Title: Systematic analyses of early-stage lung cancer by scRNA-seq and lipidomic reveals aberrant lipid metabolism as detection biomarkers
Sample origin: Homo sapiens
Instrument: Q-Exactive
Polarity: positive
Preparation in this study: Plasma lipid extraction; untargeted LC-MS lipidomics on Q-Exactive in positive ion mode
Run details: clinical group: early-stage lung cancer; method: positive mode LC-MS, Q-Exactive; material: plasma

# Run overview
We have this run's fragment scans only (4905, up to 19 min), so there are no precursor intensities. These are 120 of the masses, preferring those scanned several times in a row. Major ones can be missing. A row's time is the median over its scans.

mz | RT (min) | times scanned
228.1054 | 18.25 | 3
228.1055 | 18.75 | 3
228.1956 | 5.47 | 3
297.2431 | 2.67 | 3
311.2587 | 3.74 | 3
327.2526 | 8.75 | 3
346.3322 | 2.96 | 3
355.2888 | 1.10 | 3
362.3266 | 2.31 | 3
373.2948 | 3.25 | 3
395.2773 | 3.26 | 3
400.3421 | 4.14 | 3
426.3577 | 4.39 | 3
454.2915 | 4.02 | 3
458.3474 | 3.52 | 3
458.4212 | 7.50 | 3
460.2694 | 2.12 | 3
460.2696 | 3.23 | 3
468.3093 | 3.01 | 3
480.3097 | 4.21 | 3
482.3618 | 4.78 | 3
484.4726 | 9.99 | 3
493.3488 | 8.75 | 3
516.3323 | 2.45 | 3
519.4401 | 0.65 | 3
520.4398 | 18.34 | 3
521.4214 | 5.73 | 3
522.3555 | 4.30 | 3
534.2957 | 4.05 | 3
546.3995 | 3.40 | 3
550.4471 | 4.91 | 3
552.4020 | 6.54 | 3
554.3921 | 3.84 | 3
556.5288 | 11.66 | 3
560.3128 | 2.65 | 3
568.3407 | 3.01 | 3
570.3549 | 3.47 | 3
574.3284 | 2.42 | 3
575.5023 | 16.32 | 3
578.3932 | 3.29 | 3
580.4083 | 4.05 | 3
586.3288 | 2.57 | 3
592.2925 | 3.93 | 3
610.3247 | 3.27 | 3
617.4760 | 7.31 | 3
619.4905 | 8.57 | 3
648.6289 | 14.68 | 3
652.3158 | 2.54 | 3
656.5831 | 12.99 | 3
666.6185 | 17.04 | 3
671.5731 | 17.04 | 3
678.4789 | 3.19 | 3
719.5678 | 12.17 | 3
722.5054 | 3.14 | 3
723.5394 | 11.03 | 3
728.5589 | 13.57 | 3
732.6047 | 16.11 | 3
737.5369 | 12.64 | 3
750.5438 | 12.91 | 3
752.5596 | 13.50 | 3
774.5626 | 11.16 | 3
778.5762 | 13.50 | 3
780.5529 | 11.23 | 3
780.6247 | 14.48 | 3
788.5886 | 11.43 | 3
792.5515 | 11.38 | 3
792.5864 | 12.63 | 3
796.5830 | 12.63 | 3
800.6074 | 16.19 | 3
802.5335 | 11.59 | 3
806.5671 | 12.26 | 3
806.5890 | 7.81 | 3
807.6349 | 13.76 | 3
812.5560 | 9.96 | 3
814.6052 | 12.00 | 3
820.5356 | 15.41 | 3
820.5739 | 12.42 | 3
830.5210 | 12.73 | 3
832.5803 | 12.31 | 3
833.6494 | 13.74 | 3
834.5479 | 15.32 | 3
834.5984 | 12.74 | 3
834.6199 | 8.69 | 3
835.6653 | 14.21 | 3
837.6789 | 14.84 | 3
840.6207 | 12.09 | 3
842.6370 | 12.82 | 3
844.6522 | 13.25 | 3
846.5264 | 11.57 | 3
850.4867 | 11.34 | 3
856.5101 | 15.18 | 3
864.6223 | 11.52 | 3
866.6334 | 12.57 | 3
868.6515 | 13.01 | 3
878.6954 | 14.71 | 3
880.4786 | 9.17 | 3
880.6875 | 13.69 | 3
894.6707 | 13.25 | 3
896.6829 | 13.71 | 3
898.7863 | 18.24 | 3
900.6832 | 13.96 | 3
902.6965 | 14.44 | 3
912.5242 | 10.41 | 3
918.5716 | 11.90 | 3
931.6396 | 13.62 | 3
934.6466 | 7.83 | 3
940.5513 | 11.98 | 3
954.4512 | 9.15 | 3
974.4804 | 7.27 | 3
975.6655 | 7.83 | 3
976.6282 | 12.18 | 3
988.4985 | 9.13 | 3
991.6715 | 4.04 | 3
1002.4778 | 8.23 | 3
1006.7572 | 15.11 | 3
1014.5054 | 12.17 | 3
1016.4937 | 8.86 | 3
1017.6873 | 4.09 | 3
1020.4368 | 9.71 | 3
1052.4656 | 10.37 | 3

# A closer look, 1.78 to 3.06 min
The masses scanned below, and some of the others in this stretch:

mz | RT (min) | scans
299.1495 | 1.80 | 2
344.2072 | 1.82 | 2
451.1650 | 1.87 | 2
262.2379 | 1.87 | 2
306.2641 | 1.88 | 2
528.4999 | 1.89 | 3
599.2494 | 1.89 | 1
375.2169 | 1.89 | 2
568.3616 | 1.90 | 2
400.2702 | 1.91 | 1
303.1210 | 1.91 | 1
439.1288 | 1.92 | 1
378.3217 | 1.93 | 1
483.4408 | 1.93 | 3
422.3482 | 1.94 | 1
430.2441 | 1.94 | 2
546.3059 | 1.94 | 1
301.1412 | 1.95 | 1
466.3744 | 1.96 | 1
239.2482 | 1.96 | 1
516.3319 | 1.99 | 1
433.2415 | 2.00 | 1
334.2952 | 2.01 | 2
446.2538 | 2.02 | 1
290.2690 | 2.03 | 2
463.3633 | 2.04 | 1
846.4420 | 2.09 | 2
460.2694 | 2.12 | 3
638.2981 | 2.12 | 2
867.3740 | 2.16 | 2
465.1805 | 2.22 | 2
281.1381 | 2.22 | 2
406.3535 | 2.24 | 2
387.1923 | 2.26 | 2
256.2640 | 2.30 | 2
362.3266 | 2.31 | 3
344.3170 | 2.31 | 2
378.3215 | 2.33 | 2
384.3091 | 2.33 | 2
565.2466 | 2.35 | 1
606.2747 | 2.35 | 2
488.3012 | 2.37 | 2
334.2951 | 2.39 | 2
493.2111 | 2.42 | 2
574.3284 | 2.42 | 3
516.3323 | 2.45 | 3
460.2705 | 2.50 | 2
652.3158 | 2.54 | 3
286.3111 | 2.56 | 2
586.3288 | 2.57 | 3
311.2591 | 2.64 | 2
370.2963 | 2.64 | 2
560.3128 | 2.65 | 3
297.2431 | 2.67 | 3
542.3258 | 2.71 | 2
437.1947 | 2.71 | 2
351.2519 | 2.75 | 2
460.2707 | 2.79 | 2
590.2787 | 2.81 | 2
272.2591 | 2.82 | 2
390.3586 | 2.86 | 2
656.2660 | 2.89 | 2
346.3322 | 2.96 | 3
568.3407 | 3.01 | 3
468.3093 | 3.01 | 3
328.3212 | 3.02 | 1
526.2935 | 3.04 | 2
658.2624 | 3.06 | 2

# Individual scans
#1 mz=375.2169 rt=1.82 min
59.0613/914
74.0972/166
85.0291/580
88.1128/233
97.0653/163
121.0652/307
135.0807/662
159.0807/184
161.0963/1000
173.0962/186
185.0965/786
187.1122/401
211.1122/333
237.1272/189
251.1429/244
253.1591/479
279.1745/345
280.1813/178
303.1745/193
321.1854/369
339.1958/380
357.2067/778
Tentatively methylprednisolone, CC1CC2C(C(O)CC3(C)C2CCC3(O)C(=O)CO)C2(C)C=CC(=O)C=C12 (C22H30O5, [M+H]+). Likely class: Steroids and steroid derivatives.
Structure candidates for C22H30O5 [M+H]+, most likely first:
methylprednisolone, CC1CC2C(C(O)CC3(C)C2CCC3(O)C(=O)CO)C2(C)C=CC(=O)C=C12: 0.58
C=C1CC2(C)C(=CC1=O)CCC1C2C(O)CC2(C)C1CCC2(O)C(=O)CO: 0.09
CC1=CC(=O)C=C2CCC3C(C(O)CC4(C)C3CCC4(O)C(=O)CO)C12C: 0.05
not listed: 0.28
Peak assignments:
m/z 85.0291 C4H5O2+
m/z 97.0653 C6H9O+
m/z 121.0652 C8H9O+
m/z 135.0807 C9H11O+
m/z 159.0807 C11H11O+
m/z 161.0963 C11H13O+
m/z 173.0962 C12H13O+
m/z 185.0965 C13H13O+
m/z 187.1122 C13H15O+
m/z 211.1122 C15H15O+
m/z 253.1591 C18H21O+
m/z 279.1745 C20H23O+
m/z 303.1745 C22H23O+
m/z 321.1854 C22H25O2+ loss of 3 H2O
m/z 339.1958 C22H27O3+ loss of 2 H2O
m/z 357.2067 C22H29O4+ loss of H2O

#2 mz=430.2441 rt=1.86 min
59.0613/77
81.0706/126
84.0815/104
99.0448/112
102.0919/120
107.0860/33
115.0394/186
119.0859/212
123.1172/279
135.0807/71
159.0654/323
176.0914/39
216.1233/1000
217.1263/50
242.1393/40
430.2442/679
Likely COC(=O)CCC(=O)OCCN1C(C)(C)CC(OC(=O)CCC(=O)OC)CC1(C)C (C21H35NO8, [M+H]+). Likely class: Carboxylic acids and derivatives.
Structure candidates for C21H35NO8 [M+H]+, most likely first:
COC(=O)CCC(=O)OCCN1C(C)(C)CC(OC(=O)CCC(=O)OC)CC1(C)C: 0.76
not listed: 0.24
Peak assignments:
m/z 81.0706 C6H9+
m/z 84.0815 C5H10N+ tetrahydropyridinium (piperidine type)
m/z 99.0448 C5H7O2+
m/z 102.0919 C5H12NO+
m/z 115.0394 C5H7O3+ (*C(=O)CCC(=O)OC)
m/z 119.0859 C9H11+
m/z 123.1172 C9H15+
m/z 135.0807 C9H11O+
m/z 159.0654 C7H11O4+ (*CCOC(=O)CCC(=O)OC)
m/z 216.1233 C10H18NO4+
m/z 430.2442 C21H36NO8+ precursor

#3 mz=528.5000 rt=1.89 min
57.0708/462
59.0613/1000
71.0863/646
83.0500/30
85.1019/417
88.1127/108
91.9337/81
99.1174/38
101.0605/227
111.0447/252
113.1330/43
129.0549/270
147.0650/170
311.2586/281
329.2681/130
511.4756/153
C32H66NO4+; most likely C32H62O4 as [M+NH4]+. No structure assigned. Likely class: Fatty Acyls.
Structure candidates for C32H62O4 [M+NH4]+, most likely first:
bis(11-methyldodecyl) hexanedioate, CC(C)CCCCCCCCCCOC(=O)CCCCC(=O)OCCCCCCCCCCC(C)C: 0.16
ditridecyl hexanedioate, CCCCCCCCCCCCCOC(=O)CCCCC(=O)OCCCCCCCCCCCCC: 0.12
not listed: 0.72
Peak assignments:
m/z 57.0708 C4H9+
m/z 71.0863 C5H11+
m/z 85.1019 C6H13+
m/z 101.0605 C5H9O2+
m/z 111.0447 C6H7O2+
m/z 113.1330 C8H17+
m/z 129.0549 C6H9O3+
m/z 147.0650 C6H11O4+
m/z 329.2681 C19H37O4+
m/z 511.4756 C32H63O4+ loss of NH3

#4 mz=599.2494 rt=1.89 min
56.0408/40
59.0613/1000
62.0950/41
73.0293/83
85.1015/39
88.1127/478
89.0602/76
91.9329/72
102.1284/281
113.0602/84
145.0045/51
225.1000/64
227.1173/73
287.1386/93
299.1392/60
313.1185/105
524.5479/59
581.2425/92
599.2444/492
Fragments with one fitting formula: 102.1284 C6H16N+, 89.0602 C4H9O2+, 88.1127 C5H14N+, 73.0293 C3H5O2+, 59.0613 C2H7N2+. Candidate ion formulas, none certain: C33H35N4O7+ 0.08. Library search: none.

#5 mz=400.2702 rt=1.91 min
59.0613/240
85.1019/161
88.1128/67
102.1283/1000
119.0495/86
Fragments with one fitting formula: 102.1283 C6H16N+, 88.1128 C5H14N+, 85.1019 C6H13+, 59.0613 C2H7N2+. Candidate ion formulas, none certain: C22H34N5O2+ 0.10. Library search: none.

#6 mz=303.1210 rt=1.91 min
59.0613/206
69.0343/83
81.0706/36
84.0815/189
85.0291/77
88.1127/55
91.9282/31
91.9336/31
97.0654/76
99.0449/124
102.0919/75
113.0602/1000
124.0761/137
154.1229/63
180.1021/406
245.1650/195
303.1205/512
Fragments with one fitting formula: 88.1127 C5H14N+, 85.0291 C4H5O2+, 84.0815 C5H10N+, 59.0613 C2H7N2+. Possible markers: 84.0815 (lysine or pipecolate immonium). Formula: undetermined. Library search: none.

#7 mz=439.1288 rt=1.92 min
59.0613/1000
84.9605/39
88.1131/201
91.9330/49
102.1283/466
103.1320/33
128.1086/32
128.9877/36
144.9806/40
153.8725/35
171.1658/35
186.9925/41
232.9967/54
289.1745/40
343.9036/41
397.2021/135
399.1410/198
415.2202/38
Tentative composition C20H24ClN2O7+. This ion alone may not settle the call.
Peak assignments:
m/z 59.0613 C2H7N2+
m/z 88.1131 C5H14N+
m/z 102.1283 C6H16N+
m/z 186.9925 C6H4ClN2O3+
m/z 232.9967 C7H6ClN2O5+

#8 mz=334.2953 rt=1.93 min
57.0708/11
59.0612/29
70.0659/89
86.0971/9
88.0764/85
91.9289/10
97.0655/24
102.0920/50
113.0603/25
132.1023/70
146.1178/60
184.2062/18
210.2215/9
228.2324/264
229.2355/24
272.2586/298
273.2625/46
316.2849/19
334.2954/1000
Tentatively 2-[2-[decyl-[2-(2-hydroxyethoxy)ethyl]amino]ethoxy]ethanol, CCCCCCCCCCN(CCOCCO)CCOCCO or a related isomer (C18H39NO4, [M+H]+). Likely class: Organonitrogen compounds.
Peak assignments:
m/z 70.0659 C4H8N+
m/z 88.0764 C4H10NO+
m/z 97.0655 C6H9O+
m/z 102.0920 C5H12NO+
m/z 113.0603 C6H9O2+
m/z 132.1023 C6H14NO2+
m/z 146.1178 C7H16NO2+
m/z 184.2062 C12H26N+
m/z 228.2324 C14H30NO+
m/z 272.2586 C16H34NO2+ loss of C2H6O2
m/z 316.2849 C18H38NO3+ loss of H2O
m/z 334.2954 C18H40NO4+ precursor

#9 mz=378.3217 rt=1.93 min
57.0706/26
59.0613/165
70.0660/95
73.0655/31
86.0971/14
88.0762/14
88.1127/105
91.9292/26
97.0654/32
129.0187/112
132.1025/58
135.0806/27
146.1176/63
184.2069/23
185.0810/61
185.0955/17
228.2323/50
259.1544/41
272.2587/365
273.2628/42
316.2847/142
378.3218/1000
[M+H]+ of C20H43NO5; probably CCCCCCCCCCN(CCOCCO)CCOCCOCCO or a near isomer. Likely class: Organonitrogen compounds.
Peak assignments:
m/z 57.0706 C4H9+
m/z 70.0660 C4H8N+
m/z 73.0655 C4H9O+
m/z 88.1127 C5H14N+
m/z 97.0654 C6H9O+
m/z 132.1025 C6H14NO2+
m/z 135.0806 C9H11O+
m/z 146.1176 C7H16NO2+
m/z 184.2069 C12H26N+
m/z 228.2323 C14H30NO+
m/z 272.2587 C16H34NO2+
m/z 316.2847 C18H38NO3+ loss of C2H6O2
m/z 378.3218 C20H44NO5+ precursor

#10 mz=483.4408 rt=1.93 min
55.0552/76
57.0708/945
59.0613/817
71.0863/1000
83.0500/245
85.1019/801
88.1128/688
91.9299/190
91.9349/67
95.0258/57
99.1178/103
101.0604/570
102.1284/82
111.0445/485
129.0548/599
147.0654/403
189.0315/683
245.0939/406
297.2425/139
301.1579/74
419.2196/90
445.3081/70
C30H59O4+; most likely C30H58O4 as [M+H]+. No structure assigned. A better scan would help confirm this.
Structure candidates for C30H58O4 [M+H]+, most likely first:
bis(10-methylundecyl) hexanedioate, CC(C)CCCCCCCCCOC(=O)CCCCC(=O)OCCCCCCCCCC(C)C: 0.21
didodecyl hexanedioate, CCCCCCCCCCCCOC(=O)CCCCC(=O)OCCCCCCCCCCCC: 0.08
bis(2-ethyldecyl) hexanedioate, CCCCCCCCC(CC)COC(=O)CCCCC(=O)OCC(CC)CCCCCCCC: 0.04
bis(2-butyloctyl) hexanedioate, CCCCCCC(CCCC)COC(=O)CCCCC(=O)OCC(CCCC)CCCCCC: 0.04
not listed: 0.63
Peak assignments:
m/z 55.0552 C4H7+
m/z 57.0708 C4H9+
m/z 71.0863 C5H11+
m/z 83.0500 C5H7O+
m/z 85.1019 C6H13+
m/z 99.1178 C7H15+
m/z 101.0604 C5H9O2+
m/z 111.0445 C6H7O2+
m/z 129.0548 C6H9O3+
m/z 147.0654 C6H11O4+
m/z 297.2425 C18H33O3+

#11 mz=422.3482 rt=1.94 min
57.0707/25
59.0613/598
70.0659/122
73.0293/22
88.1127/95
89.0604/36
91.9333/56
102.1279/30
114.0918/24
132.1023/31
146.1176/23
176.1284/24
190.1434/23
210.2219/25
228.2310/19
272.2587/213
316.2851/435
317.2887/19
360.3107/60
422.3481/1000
Tentative composition C22H48NO6+.
Structure candidates, most likely first:
CCCCCCCCCC[N+](CCOCCO)(CCOCCO)CCOCCO as [M]+ (in silico): 0.13
CCCCCCCCCCN(CCOCCOCCO)CCOCCOCCO as [M+H]+: 0.09
not listed: 0.78
Peak assignments:
m/z 57.0707 C4H9+
m/z 70.0659 C4H8N+
m/z 88.1127 C5H14N+
m/z 102.1279 C6H16N+
m/z 114.0918 C6H12NO+
m/z 132.1023 C6H14NO2+
m/z 210.2219 C14H28N+
m/z 272.2587 C16H34NO2+
m/z 316.2851 C18H38NO3+
m/z 360.3107 C20H42NO4+ loss of C2H6O2
m/z 422.3481 C22H48NO6+ precursor

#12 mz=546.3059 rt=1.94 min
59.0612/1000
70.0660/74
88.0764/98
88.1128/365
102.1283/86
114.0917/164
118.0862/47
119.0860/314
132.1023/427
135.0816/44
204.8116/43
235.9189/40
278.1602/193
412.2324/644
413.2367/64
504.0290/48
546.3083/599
Fragments with one fitting formula: 119.0860 C9H11+, 102.1283 C6H16N+, 88.1128 C5H14N+, 88.0764 C4H10NO+, 70.0660 C4H8N+, 59.0612 C2H7N2+. Formula: undetermined. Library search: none.

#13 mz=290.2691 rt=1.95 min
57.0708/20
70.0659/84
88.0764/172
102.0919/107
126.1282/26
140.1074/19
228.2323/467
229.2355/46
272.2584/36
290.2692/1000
[M+H]+ of C16H35NO3; probably 2-[decyl-[2-(2-hydroxyethoxy)ethyl]amino]ethanol, CCCCCCCCCCN(CCO)CCOCCO or a near isomer.
Peak assignments:
m/z 57.0708 C4H9+
m/z 70.0659 C4H8N+
m/z 88.0764 C4H10NO+
m/z 102.0919 C5H12NO+
m/z 126.1282 C8H16N+
m/z 228.2323 C14H30NO+ loss of C2H6O2
m/z 272.2584 C16H34NO2+ loss of H2O
m/z 290.2692 C16H36NO3+ precursor

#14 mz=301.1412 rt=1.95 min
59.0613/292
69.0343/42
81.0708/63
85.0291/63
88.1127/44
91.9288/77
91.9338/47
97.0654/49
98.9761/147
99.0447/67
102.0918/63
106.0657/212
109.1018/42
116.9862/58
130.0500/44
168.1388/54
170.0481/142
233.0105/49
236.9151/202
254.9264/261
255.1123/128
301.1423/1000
Tentative composition C16H22NaO4+. This spectrum alone may not be enough to confirm it.

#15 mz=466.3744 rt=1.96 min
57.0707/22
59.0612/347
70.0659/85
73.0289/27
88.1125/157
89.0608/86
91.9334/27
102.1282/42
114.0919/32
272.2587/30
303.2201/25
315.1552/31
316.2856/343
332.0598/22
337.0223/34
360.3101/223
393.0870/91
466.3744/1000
Tentative composition C24H52NO7+.
Peak assignments:
m/z 57.0707 C4H9+
m/z 70.0659 C4H8N+
m/z 73.0289 C3H5O2+
m/z 88.1125 C5H14N+
m/z 102.1282 C6H16N+
m/z 114.0919 C6H12NO+
m/z 272.2587 C16H34NO2+
m/z 316.2856 C18H38NO3+
m/z 360.3101 C20H42NO4+
m/z 466.3744 C24H52NO7+ precursor

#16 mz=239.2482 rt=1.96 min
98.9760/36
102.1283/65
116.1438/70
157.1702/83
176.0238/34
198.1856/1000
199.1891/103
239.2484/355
Fragments with one fitting formula: 157.1702 C9H21N2+, 116.1438 C7H18N+, 102.1283 C6H16N+. Formula: undetermined. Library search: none.

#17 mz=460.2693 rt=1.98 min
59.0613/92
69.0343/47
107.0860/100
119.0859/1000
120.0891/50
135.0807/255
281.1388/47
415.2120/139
Mass differences fit C2H7N to 415.2120. Fragments with one fitting formula: 119.0859 C9H11+, 107.0860 C8H11+, 59.0613 C2H7N2+. Formula: undetermined. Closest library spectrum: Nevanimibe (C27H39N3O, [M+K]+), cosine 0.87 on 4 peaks; too weak to name it.

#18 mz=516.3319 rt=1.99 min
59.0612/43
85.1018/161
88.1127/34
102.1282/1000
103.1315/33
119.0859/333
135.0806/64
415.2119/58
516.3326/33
Candidate ion formulas, none certain: C30H46NO6+ 0.56. Under C30H46NO6+: assigned ions: 415.2119 C24H31O6+, 135.0806 C9H11O+, 119.0859 C9H11+, 102.1282 C6H16N+, 85.1018 C6H13+. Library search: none.

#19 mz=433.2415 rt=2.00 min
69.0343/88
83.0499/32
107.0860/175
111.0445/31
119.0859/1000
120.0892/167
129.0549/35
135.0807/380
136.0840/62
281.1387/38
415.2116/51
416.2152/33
Fragments with one fitting formula: 119.0859 C9H11+, 107.0860 C8H11+. Formula: undetermined. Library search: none.

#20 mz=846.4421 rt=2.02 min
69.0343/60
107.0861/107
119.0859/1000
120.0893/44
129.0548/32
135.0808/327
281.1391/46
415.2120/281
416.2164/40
Fragments with one fitting formula: 119.0859 C9H11+, 107.0861 C8H11+. Formula: undetermined. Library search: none.

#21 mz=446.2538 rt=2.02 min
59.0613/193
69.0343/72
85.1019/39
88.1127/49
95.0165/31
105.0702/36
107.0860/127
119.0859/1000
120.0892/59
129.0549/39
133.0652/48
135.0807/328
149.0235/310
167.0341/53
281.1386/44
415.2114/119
C25H36NO6+; most likely C25H32O6 as [M+NH4]+. No structure assigned. A better scan would help confirm this.
Structure candidates for C25H32O6 [M+NH4]+, most likely first:
Cc1ccc(C2OC(C(O)CO)C3OC(c4ccc(C)c(C)c4)OC(C)C3O2)cc1C: 0.12
Cc1ccc(C2OC3COC(c4ccc(C(C)C)cc4)OC3C(C(O)CO)O2)cc1C: 0.08
Cc1ccc(C2OCC3OC(c4ccc(C(C)C)cc4)OC(C(O)CO)C3O2)cc1C: 0.05
not listed: 0.75
Peak assignments:
m/z 69.0343 C4H5O+
m/z 107.0860 C8H11+
m/z 119.0859 C9H11+
m/z 133.0652 C9H9O+
m/z 135.0807 C9H11O+
m/z 149.0235 C8H5O3+
m/z 167.0341 C8H7O4+
m/z 281.1386 C15H21O5+
m/z 415.2114 C24H31O6+ loss of CH5N

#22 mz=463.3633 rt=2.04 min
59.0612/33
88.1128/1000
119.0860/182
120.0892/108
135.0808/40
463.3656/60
Fragments with one fitting formula: 119.0860 C9H11+, 88.1128 C5H14N+. Candidate ion formulas, none certain: C26H47N4O3+ 0.27. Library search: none.

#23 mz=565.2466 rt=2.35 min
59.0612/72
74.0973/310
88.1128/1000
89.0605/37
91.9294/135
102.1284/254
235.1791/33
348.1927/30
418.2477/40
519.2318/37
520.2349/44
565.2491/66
Fragments with one fitting formula: 102.1284 C6H16N+, 88.1128 C5H14N+, 74.0973 C4H12N+, 59.0612 C2H7N2+. Formula: undetermined. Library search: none.

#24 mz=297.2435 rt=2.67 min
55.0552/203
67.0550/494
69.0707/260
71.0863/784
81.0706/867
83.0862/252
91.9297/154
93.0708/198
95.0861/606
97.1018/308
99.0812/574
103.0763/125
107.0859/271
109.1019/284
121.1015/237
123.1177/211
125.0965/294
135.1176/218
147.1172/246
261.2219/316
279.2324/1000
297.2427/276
FA 18:2;O, C18H32O3, [M+H]+ (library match).
Peak assignments:
m/z 55.0552 C4H7+
m/z 67.0550 C5H7+
m/z 69.0707 C5H9+
m/z 71.0863 C5H11+
m/z 81.0706 C6H9+
m/z 83.0862 C6H11+
m/z 93.0708 C7H9+
m/z 95.0861 C7H11+
m/z 97.1018 C7H13+
m/z 99.0812 C6H11O+
m/z 107.0859 C8H11+
m/z 109.1019 C8H13+
m/z 121.1015 C9H13+
m/z 123.1177 C9H15+
m/z 125.0965 C8H13O+
m/z 135.1176 C10H15+
m/z 147.1172 C11H15+
m/z 261.2219 C18H29O+ loss of 2 H2O
m/z 279.2324 C18H31O2+ loss of H2O
m/z 297.2427 C18H33O3+ precursor

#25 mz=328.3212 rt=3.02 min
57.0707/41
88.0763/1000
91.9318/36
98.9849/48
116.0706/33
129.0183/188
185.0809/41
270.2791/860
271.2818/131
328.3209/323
Ion formula C20H42NO2+; adduct and structure open.
Peak assignments:
m/z 57.0707 C4H9+
m/z 88.0763 C4H10NO+
m/z 270.2791 C17H36NO+ loss of C3H6O
m/z 328.3209 C20H42NO2+ precursor

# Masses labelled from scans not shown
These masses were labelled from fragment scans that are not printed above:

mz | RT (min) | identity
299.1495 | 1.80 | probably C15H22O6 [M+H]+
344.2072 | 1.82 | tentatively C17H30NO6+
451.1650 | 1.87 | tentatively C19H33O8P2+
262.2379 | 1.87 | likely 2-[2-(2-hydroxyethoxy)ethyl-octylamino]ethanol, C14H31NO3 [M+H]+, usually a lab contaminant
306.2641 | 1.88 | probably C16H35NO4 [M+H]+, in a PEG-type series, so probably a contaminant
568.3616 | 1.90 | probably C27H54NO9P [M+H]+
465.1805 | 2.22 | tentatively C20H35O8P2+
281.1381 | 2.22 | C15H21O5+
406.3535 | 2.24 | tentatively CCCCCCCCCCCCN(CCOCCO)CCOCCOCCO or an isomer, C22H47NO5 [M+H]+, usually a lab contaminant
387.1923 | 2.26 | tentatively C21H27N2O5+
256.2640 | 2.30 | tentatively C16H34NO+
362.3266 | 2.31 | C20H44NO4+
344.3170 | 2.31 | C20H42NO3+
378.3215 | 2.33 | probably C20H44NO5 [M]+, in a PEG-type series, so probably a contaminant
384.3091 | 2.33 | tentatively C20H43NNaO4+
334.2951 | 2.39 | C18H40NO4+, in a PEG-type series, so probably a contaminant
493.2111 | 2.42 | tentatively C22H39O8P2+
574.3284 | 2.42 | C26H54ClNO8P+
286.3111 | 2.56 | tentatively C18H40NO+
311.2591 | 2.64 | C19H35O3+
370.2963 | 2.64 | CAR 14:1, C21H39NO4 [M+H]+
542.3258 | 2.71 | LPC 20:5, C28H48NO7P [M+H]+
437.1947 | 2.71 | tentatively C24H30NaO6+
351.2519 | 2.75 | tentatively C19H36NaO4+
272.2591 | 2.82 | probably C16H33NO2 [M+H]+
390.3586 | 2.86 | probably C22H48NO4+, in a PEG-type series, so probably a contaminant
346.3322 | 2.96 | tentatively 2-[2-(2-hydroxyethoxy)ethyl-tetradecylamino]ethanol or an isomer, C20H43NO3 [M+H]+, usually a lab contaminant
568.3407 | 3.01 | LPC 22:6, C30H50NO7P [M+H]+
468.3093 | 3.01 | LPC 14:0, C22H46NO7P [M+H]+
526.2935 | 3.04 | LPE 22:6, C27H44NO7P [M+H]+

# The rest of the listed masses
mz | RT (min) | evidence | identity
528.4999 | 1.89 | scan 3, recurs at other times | probably C32H62O4 [M+NH4]+ (perhaps background, or a peak's tail)
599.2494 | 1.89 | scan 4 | not assigned
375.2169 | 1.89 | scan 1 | tentatively methylprednisolone, C22H30O5 [M+H]+
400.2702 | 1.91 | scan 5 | not assigned
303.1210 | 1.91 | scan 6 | not assigned
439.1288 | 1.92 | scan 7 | tentatively C20H24ClN2O7+
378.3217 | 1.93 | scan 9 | likely CCCCCCCCCCN(CCOCCO)CCOCCOCCO or an isomer, C20H43NO5 [M+H]+, usually a lab contaminant
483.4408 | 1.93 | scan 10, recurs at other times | probably C30H58O4 [M+H]+ (perhaps background, or a peak's tail)
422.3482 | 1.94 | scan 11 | tentatively C22H48NO6+, in a PEG-type series, so probably a contaminant
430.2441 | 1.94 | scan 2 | likely COC(=O)CCC(=O)OCCN1C(C)(C)CC(OC(=O)CCC(=O)OC)CC1(C)C, C21H35NO8 [M+H]+, usually a lab contaminant
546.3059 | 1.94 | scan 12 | not assigned
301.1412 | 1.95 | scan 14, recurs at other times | tentatively C16H22NaO4+ (perhaps background, or a peak's tail)
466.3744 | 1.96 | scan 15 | tentatively C24H52NO7+, in a PEG-type series, so probably a contaminant
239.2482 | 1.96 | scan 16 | not assigned
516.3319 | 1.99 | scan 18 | not assigned
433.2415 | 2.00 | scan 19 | not assigned
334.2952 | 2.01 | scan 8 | tentatively 2-[2-[decyl-[2-(2-hydroxyethoxy)ethyl]amino]ethoxy]ethanol or an isomer, C18H39NO4 [M+H]+, usually a lab contaminant
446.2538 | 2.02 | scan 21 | probably C25H32O6 [M+NH4]+
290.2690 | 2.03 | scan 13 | likely 2-[decyl-[2-(2-hydroxyethoxy)ethyl]amino]ethanol or an isomer, C16H35NO3 [M+H]+, usually a lab contaminant
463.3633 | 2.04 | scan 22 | not assigned
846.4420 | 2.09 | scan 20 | not assigned
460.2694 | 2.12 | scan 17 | not assigned
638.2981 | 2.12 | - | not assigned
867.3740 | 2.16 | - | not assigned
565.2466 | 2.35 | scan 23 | not assigned
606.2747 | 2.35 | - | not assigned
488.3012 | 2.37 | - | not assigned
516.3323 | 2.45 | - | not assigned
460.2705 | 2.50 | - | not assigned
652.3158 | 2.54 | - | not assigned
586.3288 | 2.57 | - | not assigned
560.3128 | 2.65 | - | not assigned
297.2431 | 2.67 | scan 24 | putatively FA 18:2;O, C18H32O3 [M+H]+
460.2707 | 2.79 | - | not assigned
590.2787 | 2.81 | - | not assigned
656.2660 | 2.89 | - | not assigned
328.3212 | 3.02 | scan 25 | C20H42NO2+
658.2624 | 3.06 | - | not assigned